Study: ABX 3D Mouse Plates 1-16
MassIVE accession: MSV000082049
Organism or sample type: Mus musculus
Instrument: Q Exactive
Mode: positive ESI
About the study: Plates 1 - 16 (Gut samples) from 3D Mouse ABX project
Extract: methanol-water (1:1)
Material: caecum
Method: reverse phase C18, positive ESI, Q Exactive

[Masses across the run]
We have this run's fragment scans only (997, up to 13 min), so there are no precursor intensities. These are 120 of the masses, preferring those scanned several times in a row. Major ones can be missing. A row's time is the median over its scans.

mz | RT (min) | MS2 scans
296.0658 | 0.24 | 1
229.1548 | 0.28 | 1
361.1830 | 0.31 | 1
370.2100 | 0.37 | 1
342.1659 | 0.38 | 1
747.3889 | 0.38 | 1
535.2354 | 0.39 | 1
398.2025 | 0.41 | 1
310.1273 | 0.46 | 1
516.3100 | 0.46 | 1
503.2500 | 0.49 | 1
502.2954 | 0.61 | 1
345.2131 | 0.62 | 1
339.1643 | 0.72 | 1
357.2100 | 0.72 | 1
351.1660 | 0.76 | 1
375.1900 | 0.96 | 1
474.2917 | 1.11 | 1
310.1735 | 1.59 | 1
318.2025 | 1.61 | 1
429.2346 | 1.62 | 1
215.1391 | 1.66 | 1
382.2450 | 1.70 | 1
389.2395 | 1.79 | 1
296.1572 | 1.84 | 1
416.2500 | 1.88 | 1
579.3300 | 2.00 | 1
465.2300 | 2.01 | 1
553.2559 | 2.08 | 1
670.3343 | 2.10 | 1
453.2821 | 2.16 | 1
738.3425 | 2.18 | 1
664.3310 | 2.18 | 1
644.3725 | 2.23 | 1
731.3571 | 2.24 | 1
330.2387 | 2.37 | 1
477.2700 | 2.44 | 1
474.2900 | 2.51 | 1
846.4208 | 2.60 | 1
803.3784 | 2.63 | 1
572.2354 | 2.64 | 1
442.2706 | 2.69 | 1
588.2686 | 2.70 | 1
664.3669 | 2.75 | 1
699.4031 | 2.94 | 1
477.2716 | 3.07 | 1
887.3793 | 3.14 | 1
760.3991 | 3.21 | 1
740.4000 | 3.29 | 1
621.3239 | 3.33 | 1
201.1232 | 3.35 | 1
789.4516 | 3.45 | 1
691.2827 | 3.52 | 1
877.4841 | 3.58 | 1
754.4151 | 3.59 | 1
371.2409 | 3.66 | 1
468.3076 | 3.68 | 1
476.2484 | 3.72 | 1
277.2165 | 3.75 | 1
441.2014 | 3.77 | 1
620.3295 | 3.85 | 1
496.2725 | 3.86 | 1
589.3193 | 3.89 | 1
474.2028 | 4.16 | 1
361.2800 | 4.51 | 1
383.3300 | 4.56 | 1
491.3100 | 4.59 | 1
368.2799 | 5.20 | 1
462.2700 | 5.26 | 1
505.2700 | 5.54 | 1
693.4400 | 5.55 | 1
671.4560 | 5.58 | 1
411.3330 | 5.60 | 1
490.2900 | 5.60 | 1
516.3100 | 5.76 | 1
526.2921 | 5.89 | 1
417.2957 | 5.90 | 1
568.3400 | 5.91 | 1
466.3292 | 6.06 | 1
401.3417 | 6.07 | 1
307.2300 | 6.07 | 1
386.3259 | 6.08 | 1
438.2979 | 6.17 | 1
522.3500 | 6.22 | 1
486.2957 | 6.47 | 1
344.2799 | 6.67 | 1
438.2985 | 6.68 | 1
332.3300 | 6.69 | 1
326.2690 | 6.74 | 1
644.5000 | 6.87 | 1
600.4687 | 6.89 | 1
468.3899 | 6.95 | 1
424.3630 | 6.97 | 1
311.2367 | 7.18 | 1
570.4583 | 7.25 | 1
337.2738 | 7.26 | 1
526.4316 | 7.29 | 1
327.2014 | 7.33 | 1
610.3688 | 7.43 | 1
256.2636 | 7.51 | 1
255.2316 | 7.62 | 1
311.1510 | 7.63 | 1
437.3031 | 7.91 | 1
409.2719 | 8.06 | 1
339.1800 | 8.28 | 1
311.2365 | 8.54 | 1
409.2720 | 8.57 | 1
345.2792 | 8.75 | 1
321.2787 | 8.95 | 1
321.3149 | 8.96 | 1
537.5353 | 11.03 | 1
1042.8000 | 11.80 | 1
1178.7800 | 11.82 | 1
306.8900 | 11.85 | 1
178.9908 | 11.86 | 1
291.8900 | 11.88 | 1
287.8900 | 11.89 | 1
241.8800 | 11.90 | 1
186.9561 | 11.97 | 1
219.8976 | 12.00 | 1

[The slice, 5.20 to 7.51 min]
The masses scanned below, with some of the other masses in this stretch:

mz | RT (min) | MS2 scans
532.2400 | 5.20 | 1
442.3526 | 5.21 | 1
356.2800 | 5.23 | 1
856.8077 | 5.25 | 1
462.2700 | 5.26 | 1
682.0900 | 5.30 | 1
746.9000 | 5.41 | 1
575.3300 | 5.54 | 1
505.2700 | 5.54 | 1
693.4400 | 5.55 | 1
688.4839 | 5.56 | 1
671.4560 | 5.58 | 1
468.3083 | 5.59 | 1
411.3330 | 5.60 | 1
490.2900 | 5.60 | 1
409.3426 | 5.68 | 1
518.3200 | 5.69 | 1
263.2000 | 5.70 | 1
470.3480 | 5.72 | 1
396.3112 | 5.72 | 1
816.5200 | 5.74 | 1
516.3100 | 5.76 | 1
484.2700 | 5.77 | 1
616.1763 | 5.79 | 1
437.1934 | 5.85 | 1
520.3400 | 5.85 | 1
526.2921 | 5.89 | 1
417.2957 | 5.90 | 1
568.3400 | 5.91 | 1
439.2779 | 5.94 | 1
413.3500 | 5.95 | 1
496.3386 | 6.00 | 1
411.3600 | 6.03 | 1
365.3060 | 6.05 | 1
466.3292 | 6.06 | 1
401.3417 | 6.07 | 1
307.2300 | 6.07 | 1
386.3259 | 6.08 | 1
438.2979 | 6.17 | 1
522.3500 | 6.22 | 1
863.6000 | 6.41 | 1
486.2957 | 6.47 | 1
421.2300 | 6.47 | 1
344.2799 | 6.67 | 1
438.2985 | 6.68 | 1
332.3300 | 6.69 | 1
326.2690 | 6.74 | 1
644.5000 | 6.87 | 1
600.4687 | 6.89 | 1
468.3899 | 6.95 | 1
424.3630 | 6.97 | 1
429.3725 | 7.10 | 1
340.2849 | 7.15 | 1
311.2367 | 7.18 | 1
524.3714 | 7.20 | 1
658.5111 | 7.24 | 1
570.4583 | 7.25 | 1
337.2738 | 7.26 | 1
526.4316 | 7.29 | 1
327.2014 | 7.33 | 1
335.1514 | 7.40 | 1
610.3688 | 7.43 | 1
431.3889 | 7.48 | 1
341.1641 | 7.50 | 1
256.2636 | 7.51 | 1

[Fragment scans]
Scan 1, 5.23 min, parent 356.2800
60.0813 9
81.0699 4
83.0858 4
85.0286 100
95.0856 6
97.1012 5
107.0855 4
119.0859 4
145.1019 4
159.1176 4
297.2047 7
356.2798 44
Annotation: Lipid: CAR 13:1 (C20H37NO4, [M+H]+).
Fragment ions:
60.0813 C3H10N+
83.0858 C6H11+
85.0286 C4H5O2+
95.0856 C7H11+
97.1012 C7H13+
107.0855 C8H11+
145.1019 C11H13+
356.2798 C20H38NO4+ (precursor)

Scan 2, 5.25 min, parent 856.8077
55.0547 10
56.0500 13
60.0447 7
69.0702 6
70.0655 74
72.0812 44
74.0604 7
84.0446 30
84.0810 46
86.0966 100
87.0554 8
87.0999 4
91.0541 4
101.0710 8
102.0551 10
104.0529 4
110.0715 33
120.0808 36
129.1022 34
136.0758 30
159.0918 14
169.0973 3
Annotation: Fragments with one fitting formula: 159.0918 C10H11N2+, 136.0758 C8H10NO+, 120.0808 C8H10N+, 110.0715 C5H8N3+, 102.0551 C4H8NO2+, 101.0710 C4H9N2O+, 87.0554 C3H7N2O+, 86.0966 C5H12N+, 84.0810 C5H10N+, 84.0446 C4H6NO+, 74.0604 C3H8NO+, 72.0812 C4H10N+, 70.0655 C4H8N+, 69.0702 C5H9+, 60.0447 C2H6NO+, 56.0500 C3H6N+, 55.0547 C4H7+.

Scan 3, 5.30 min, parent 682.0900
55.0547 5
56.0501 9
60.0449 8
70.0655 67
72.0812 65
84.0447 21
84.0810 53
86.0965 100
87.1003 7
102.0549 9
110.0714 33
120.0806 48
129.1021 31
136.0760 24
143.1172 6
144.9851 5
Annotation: Fragments with one fitting formula: 136.0760 C8H10NO+, 120.0806 C8H10N+, 110.0714 C5H8N3+, 102.0549 C4H8NO2+, 86.0965 C5H12N+, 84.0810 C5H10N+, 84.0447 C4H6NO+, 72.0812 C4H10N+, 70.0655 C4H8N+, 60.0449 C2H6NO+, 56.0501 C3H6N+.

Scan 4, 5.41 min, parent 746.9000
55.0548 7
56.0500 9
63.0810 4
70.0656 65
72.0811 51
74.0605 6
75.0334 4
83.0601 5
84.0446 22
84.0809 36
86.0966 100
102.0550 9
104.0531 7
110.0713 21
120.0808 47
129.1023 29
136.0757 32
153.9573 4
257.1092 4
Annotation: Fragments with one fitting formula: 136.0757 C8H10NO+, 120.0808 C8H10N+, 110.0713 C5H8N3+, 102.0550 C4H8NO2+, 86.0966 C5H12N+, 84.0809 C5H10N+, 84.0446 C4H6NO+, 74.0605 C3H8NO+, 72.0811 C4H10N+, 70.0656 C4H8N+, 56.0500 C3H6N+, 55.0548 C4H7+.

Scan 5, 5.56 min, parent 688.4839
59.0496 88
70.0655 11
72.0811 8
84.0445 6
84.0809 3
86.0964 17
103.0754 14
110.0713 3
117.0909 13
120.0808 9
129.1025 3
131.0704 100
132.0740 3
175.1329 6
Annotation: Ion C33H70NO13+, likely [M+NH4]+ of C33H66O13; structure open. Class: Organooxygen compounds.
Structure candidates for C33H66O13 [M+NH4]+, most likely first:
10% CC(O)COC(C)COC(C)COC(C)COC(C)COC(C)COC(C)COC(C)COC(C)COC(C)COC(C)C(=O)O (in silico)
8% CC(O)COC(C)COC(C)COC(C)COC(C)COC(C)COC(C)COC(C)COC(C)COC(C)COCCC(=O)O
82% not listed
Fragment ions:
59.0496 C3H7O+
103.0754 C5H11O2+
117.0909 C6H13O2+
131.0704 C6H11O3+
175.1329 C9H19O3+

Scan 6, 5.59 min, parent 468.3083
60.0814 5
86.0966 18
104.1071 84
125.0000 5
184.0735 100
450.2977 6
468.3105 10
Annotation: LPC 14:0, C22H46NO7P, [M+H]+; lysophosphatidylcholine by its class-specific fragments.
Fragment ions:
60.0814 C3H10N+
86.0966 C5H12N+
104.1071 C5H14NO+
125.0000 C2H6O4P+
184.0735 C5H15NO4P+
450.2977 C22H45NO6P+ (loss of H2O)
468.3105 C22H47NO7P+ (precursor)

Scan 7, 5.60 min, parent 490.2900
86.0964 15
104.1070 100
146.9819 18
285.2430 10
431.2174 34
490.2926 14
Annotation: Appears at about the same time as scan 6, and together they fit one molecule, C22H46NO7P, as [M+H]+ there and [M+Na]+ here. [M+Na]+ of LPC 14:0, C22H46NO7P; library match, given at the level the spectrum supports.
Fragment ions:
86.0964 C5H12N+
104.1070 C5H14NO+
146.9819 C2H5NaO4P+
285.2430 C17H33O3+
431.2174 C19H37NaO7P+ (loss of C3H9N)
490.2926 C22H46NNaO7P+ (precursor)

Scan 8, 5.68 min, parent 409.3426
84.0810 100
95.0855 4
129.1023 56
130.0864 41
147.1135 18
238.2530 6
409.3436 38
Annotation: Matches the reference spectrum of FA 18:2 amide of lysine: C24H44N2O3, ion [M+H]+. The chain is known only by its carbons and double bonds.
Fragment ions:
84.0810 C5H10N+
95.0855 C7H11+
130.0864 C6H12NO2+
147.1135 C6H15N2O2+
409.3436 C24H45N2O3+ (precursor)

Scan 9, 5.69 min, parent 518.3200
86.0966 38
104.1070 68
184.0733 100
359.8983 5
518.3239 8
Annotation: The ion is C24H50NNaO7P+. Another ion of the same compound would help confirm this.
Fragment ions:
86.0966 C5H12N+
104.1070 C5H14NO+
518.3239 C24H50NNaO7P+ (precursor)

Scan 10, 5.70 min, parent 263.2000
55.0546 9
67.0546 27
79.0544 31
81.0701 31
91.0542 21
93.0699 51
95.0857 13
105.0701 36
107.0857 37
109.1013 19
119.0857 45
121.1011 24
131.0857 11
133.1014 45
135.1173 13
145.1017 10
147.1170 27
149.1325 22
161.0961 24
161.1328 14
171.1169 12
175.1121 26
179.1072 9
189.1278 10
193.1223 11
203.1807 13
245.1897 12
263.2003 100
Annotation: The ion is C17H27O2+.
Fragment ions:
55.0546 C4H7+
67.0546 C5H7+ (loss of C12H20O2)
79.0544 C6H7+ (loss of C11H20O2)
81.0701 C6H9+ (loss of C11H18O2)
91.0542 C7H7+ (loss of C10H20O2)
93.0699 C7H9+ (loss of C10H18O2)
95.0857 C7H11+ (loss of C10H16O2)
105.0701 C8H9+ (loss of C9H18O2)
107.0857 C8H11+ (loss of C9H16O2)
109.1013 C8H13+ (loss of C9H14O2)
119.0857 C9H11+ (loss of C8H16O2)
121.1011 C9H13+ (loss of C8H14O2)
131.0857 C10H11+ (loss of C7H16O2)
133.1014 C10H13+ (loss of C7H14O2)
135.1173 C10H15+ (loss of C7H12O2)
145.1017 C11H13+ (loss of C6H14O2)
147.1170 C11H15+ (loss of C6H12O2)
149.1325 C11H17+ (loss of C6H10O2)
161.0961 C11H13O+ (loss of C6H14O)
161.1328 C12H17+ (loss of C5H10O2)
175.1121 C12H15O+ (loss of C5H12O)
179.1072 C11H15O2+ (loss of C6H12)
189.1278 C13H17O+ (loss of C4H10O)
193.1223 C12H17O2+ (loss of C5H10)
245.1897 C17H25O+ (loss of H2O)
263.2003 C17H27O2+ (precursor)

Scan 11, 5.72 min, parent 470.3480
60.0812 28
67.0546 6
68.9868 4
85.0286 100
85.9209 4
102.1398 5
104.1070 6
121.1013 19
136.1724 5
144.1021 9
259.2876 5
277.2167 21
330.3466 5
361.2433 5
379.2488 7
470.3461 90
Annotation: acylcarnitine; CAR 19:2;O2; C26H47NO6; [M+H]+.
Fragment ions:
60.0812 C3H10N+
67.0546 C5H7+
85.0286 C4H5O2+
104.1070 C5H14NO+
121.1013 C9H13+
144.1021 C7H14NO2+
277.2167 C18H29O2+ (loss of C8H19NO4)
470.3461 C26H48NO6+ (precursor)

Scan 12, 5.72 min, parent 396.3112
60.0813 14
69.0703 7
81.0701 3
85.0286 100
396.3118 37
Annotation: The ion is C23H42NO4+. Class: Fatty Acyls.
Fragment ions:
60.0813 C3H10N+
69.0703 C5H9+
85.0286 C4H5O2+
396.3118 C23H42NO4+ (precursor)

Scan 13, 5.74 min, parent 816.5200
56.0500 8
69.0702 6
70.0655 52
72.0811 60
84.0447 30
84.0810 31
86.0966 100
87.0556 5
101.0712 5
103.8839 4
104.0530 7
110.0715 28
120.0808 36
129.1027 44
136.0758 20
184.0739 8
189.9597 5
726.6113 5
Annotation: Fragments with one fitting formula: 136.0758 C8H10NO+, 120.0808 C8H10N+, 110.0715 C5H8N3+, 87.0556 C3H7N2O+, 86.0966 C5H12N+, 84.0810 C5H10N+, 84.0447 C4H6NO+, 72.0811 C4H10N+, 70.0655 C4H8N+, 69.0702 C5H9+, 56.0500 C3H6N+.

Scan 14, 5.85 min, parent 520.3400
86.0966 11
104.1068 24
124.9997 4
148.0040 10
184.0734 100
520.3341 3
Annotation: [M+H]+ of LPC 18:2, C26H50NO7P (rule-based lipid annotation).
Fragment ions:
86.0966 C5H12N+
104.1068 C5H14NO+
124.9997 C2H6O4P+
184.0734 C5H15NO4P+

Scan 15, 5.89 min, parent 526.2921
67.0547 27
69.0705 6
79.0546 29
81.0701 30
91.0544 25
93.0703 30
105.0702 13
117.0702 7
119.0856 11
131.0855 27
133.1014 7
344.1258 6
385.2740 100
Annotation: Lipid: LPE 22:6 (C27H44NO7P, [M+H]+).
Fragment ions:
67.0547 C5H7+
69.0705 C5H9+
79.0546 C6H7+
81.0701 C6H9+
91.0544 C7H7+
93.0703 C7H9+
105.0702 C8H9+
117.0702 C9H9+
119.0856 C9H11+
131.0855 C10H11+
133.1014 C10H13+
344.1258 C15H23NO6P+ (loss of C12H22O)
385.2740 C25H37O3+ (loss of C2H8NO4P)

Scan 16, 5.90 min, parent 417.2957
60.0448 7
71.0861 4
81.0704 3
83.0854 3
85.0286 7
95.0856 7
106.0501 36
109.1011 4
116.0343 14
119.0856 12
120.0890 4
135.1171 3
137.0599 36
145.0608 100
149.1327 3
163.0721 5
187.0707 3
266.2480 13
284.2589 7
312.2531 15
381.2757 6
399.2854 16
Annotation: Ion C21H41N2O6+, likely [M+H]+ of C21H40N2O6; structure open.
Structure candidates for C21H40N2O6 [M+H]+, most likely first:
15% CCCCCCCCCCCCCC(O)CC(=O)NCC(=O)NC(CO)C(=O)O (in silico)
6% CC(C)CCCCCCCCCCC(O)CC(=O)NCC(=O)NC(CO)C(=O)O (in silico)
79% not listed
Fragment ions:
60.0448 C2H6NO+
85.0286 C4H5O2+
95.0856 C7H11+
106.0501 C3H8NO3+
109.1011 C8H13+
116.0343 C4H6NO3+
119.0856 C9H11+
137.0599 C8H9O2+
145.0608 C5H9N2O3+
163.0721 C5H11N2O4+
266.2480 C17H32NO+ (loss of C4H9NO5)
284.2589 C17H34NO2+ (loss of C4H7NO4)
312.2531 C18H34NO3+ (loss of C3H7NO3)
381.2757 C21H37N2O4+ (loss of 2 H2O)
399.2854 C21H39N2O5+ (loss of H2O)

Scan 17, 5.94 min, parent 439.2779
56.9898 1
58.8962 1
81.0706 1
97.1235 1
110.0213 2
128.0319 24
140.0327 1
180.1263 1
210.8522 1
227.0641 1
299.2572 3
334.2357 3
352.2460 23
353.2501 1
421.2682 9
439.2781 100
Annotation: Appears at about the same time as scan 16, and the two masses fit one molecule, C21H40N2O6, as [M+H]+ there and [M+Na]+ here. That would make the ion C21H40N2NaO6+.
Structure candidates for C21H40N2O6 [M+Na]+, most likely first:
7% CCCCCCCCCCCCCC(O)CC(=O)NCC(=O)NC(CO)C(=O)O (in silico)
5% CC(C)CCCCCCCCCCC(O)CC(=O)NCC(=O)NC(CO)C(=O)O (in silico)
88% not listed
Fragment ions:
110.0213 C3H5NNaO2+
128.0319 C3H7NNaO3+
227.0641 C7H12N2NaO5+
299.2572 C18H35O3+ (loss of C3H5N2NaO3)
334.2357 C18H33NNaO3+ (loss of C3H7NO3)
352.2460 C18H35NNaO4+ (loss of C3H5NO2)
421.2682 C21H38N2NaO5+ (loss of H2O)
439.2781 C21H40N2NaO6+ (precursor)

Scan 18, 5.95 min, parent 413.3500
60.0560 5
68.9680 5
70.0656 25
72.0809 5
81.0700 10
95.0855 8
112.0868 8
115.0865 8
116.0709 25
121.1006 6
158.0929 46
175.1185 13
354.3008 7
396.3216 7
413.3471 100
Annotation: [M+H]+ of C22H44N4O3. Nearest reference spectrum C16:0 N-Acyl Arginine, CCCCCCCCCCCCCCCC(=O)NC(CCCNC(=N)N)C(=O)O; the fit is partial, so an isomer is as likely. The spectrum does not place double bonds or branches.
Fragment ions:
70.0656 C4H8N+
72.0809 C4H10N+
81.0700 C6H9+
95.0855 C7H11+
112.0868 C5H10N3+
115.0865 C5H11N2O+
116.0709 C5H10NO2+
158.0929 C6H12N3O2+
175.1185 C6H15N4O2+
354.3008 C21H40NO3+ (loss of CH5N3)
396.3216 C22H42N3O3+ (loss of NH3)
413.3471 C22H45N4O3+ (precursor)

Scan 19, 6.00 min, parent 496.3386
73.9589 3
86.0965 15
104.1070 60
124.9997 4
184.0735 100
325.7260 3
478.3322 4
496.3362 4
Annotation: LPC 16:0, C24H50NO7P, [M+H]+; lysophosphatidylcholine by its class-specific fragments.
Fragment ions:
86.0965 C5H12N+
104.1070 C5H14NO+
184.0735 C5H15NO4P+
496.3362 C24H51NO7P+ (precursor)

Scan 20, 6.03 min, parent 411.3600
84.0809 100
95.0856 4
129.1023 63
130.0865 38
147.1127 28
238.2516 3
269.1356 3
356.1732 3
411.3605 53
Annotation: Ion C24H47N2O3+, likely [M+H]+ of C24H46N2O3; structure open.
Fragment ions:
84.0809 C5H10N+
130.0865 C6H12NO2+
147.1127 C6H15N2O2+
411.3605 C24H47N2O3+ (precursor)

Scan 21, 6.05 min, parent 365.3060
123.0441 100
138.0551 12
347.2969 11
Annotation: Ion C23H41O3+, likely [M+H]+ of C23H40O3; structure open.
Fragment ions:
123.0441 C7H7O2+

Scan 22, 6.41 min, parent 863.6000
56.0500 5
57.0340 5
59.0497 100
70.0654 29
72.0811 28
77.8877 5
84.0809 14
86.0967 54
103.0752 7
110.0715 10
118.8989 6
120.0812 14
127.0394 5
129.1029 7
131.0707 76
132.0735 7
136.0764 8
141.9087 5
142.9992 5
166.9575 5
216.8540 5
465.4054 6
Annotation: Fragments with one fitting formula: 136.0764 C8H10NO+, 131.0707 C6H11O3+, 127.0394 C6H7O3+, 120.0812 C8H10N+, 110.0715 C5H8N3+, 86.0967 C5H12N+, 84.0809 C5H10N+, 72.0811 C4H10N+, 70.0654 C4H8N+, 59.0497 C3H7O+, 57.0340 C3H5O+, 56.0500 C3H6N+.

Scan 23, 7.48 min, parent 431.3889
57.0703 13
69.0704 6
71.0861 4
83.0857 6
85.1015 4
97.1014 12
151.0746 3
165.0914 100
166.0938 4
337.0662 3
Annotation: Tentatively alpha-Tocopherol, Cc1c(C)c2c(c(C)c1O)CCC(C)(CCCC(C)CCCC(C)CCCC(C)C)O2 or a related isomer (C29H50O2, [M+H]+). Class: Prenol lipids.
Fragment ions:
57.0703 C4H9+
69.0704 C5H9+
83.0857 C6H11+
85.1015 C6H13+
97.1014 C7H13+
165.0914 C10H13O2+

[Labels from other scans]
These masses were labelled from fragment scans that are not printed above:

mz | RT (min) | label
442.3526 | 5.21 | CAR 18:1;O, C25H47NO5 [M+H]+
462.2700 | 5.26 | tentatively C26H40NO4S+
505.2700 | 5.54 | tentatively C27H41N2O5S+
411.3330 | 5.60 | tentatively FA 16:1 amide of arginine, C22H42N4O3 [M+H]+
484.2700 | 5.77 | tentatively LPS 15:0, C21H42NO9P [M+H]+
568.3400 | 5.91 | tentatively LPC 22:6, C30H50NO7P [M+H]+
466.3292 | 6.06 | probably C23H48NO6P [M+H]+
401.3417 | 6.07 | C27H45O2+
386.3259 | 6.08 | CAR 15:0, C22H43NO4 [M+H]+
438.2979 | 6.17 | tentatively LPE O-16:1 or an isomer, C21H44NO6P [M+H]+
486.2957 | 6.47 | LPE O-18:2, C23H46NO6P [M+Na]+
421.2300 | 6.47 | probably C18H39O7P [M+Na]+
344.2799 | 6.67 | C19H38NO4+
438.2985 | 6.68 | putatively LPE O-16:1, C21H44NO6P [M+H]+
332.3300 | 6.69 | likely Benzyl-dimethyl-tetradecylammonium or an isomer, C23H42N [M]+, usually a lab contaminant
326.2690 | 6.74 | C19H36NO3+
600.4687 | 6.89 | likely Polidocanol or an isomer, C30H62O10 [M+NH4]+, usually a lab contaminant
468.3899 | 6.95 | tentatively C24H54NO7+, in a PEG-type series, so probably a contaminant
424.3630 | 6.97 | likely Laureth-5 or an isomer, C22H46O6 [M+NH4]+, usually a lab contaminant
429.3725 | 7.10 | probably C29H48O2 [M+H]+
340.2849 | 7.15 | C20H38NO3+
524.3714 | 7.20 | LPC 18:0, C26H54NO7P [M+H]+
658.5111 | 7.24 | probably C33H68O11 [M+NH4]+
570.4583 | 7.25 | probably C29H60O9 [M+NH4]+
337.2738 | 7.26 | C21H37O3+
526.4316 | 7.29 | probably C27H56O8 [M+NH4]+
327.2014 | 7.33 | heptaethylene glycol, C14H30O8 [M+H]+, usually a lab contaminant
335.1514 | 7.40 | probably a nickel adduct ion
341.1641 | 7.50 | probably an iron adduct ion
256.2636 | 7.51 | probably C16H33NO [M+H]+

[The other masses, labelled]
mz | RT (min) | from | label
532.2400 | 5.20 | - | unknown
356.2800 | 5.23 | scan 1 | CAR 13:1, C20H37NO4 [M+H]+
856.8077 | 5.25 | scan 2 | unknown
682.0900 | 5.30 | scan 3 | unknown
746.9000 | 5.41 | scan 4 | unknown
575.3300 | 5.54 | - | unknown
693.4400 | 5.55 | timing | probably [M+Na]+ of the molecule that gives 688.4839 (C33H66O13)
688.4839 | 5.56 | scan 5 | probably C33H66O13 [M+NH4]+
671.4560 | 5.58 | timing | probably [M+H]+ of the molecule that gives 688.4839 (C33H66O13)
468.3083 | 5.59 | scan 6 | LPC 14:0, C22H46NO7P [M+H]+
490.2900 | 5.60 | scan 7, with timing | probably [M+Na]+ of the molecule that gives 468.3083 (LPC 14:0)
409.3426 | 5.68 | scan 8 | putatively FA 18:2 amide of lysine, C24H44N2O3 [M+H]+
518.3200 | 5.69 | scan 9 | probably C24H50NNaO7P+
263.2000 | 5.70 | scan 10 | C17H27O2+
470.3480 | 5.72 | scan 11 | CAR 19:2;O2, C26H47NO6 [M+H]+
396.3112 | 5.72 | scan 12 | C23H42NO4+
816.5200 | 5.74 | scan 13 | unknown
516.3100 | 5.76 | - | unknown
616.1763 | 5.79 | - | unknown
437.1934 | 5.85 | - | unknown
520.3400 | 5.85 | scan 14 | LPC 18:2, C26H50NO7P [M+H]+
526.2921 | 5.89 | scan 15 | LPE 22:6, C27H44NO7P [M+H]+
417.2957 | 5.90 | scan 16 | probably C21H40N2O6 [M+H]+
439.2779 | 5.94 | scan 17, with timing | probably [M+Na]+ of the molecule that gives 417.2957 (C21H40N2O6)
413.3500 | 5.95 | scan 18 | tentatively C16:0 N-Acyl Arginine or an isomer, C22H44N4O3 [M+H]+
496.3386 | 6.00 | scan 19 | LPC 16:0, C24H50NO7P [M+H]+
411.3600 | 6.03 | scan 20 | probably C24H46N2O3 [M+H]+
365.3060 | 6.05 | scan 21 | probably C23H40O3 [M+H]+
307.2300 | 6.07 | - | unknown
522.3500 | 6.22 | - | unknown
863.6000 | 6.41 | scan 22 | unknown
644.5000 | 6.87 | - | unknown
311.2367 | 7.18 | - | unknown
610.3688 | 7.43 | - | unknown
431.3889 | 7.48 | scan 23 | tentatively alpha-Tocopherol or an isomer, C29H50O2 [M+H]+

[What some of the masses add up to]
- At 5.56 min, 3 masses probably come from one molecule, C33H66O13: 688.4839 [M+NH4]+, 671.4560 [M+H]+ and 693.4400 [M+Na]+.
- At 5.59 min, 2 masses probably come from one molecule, LPC 14:0 (C22H46NO7P): 468.3083 [M+H]+ and 490.2900 [M+Na]+.
- At 5.90 min, 2 masses probably come from one molecule, C21H40N2O6: 417.2957 [M+H]+ and 439.2779 [M+Na]+.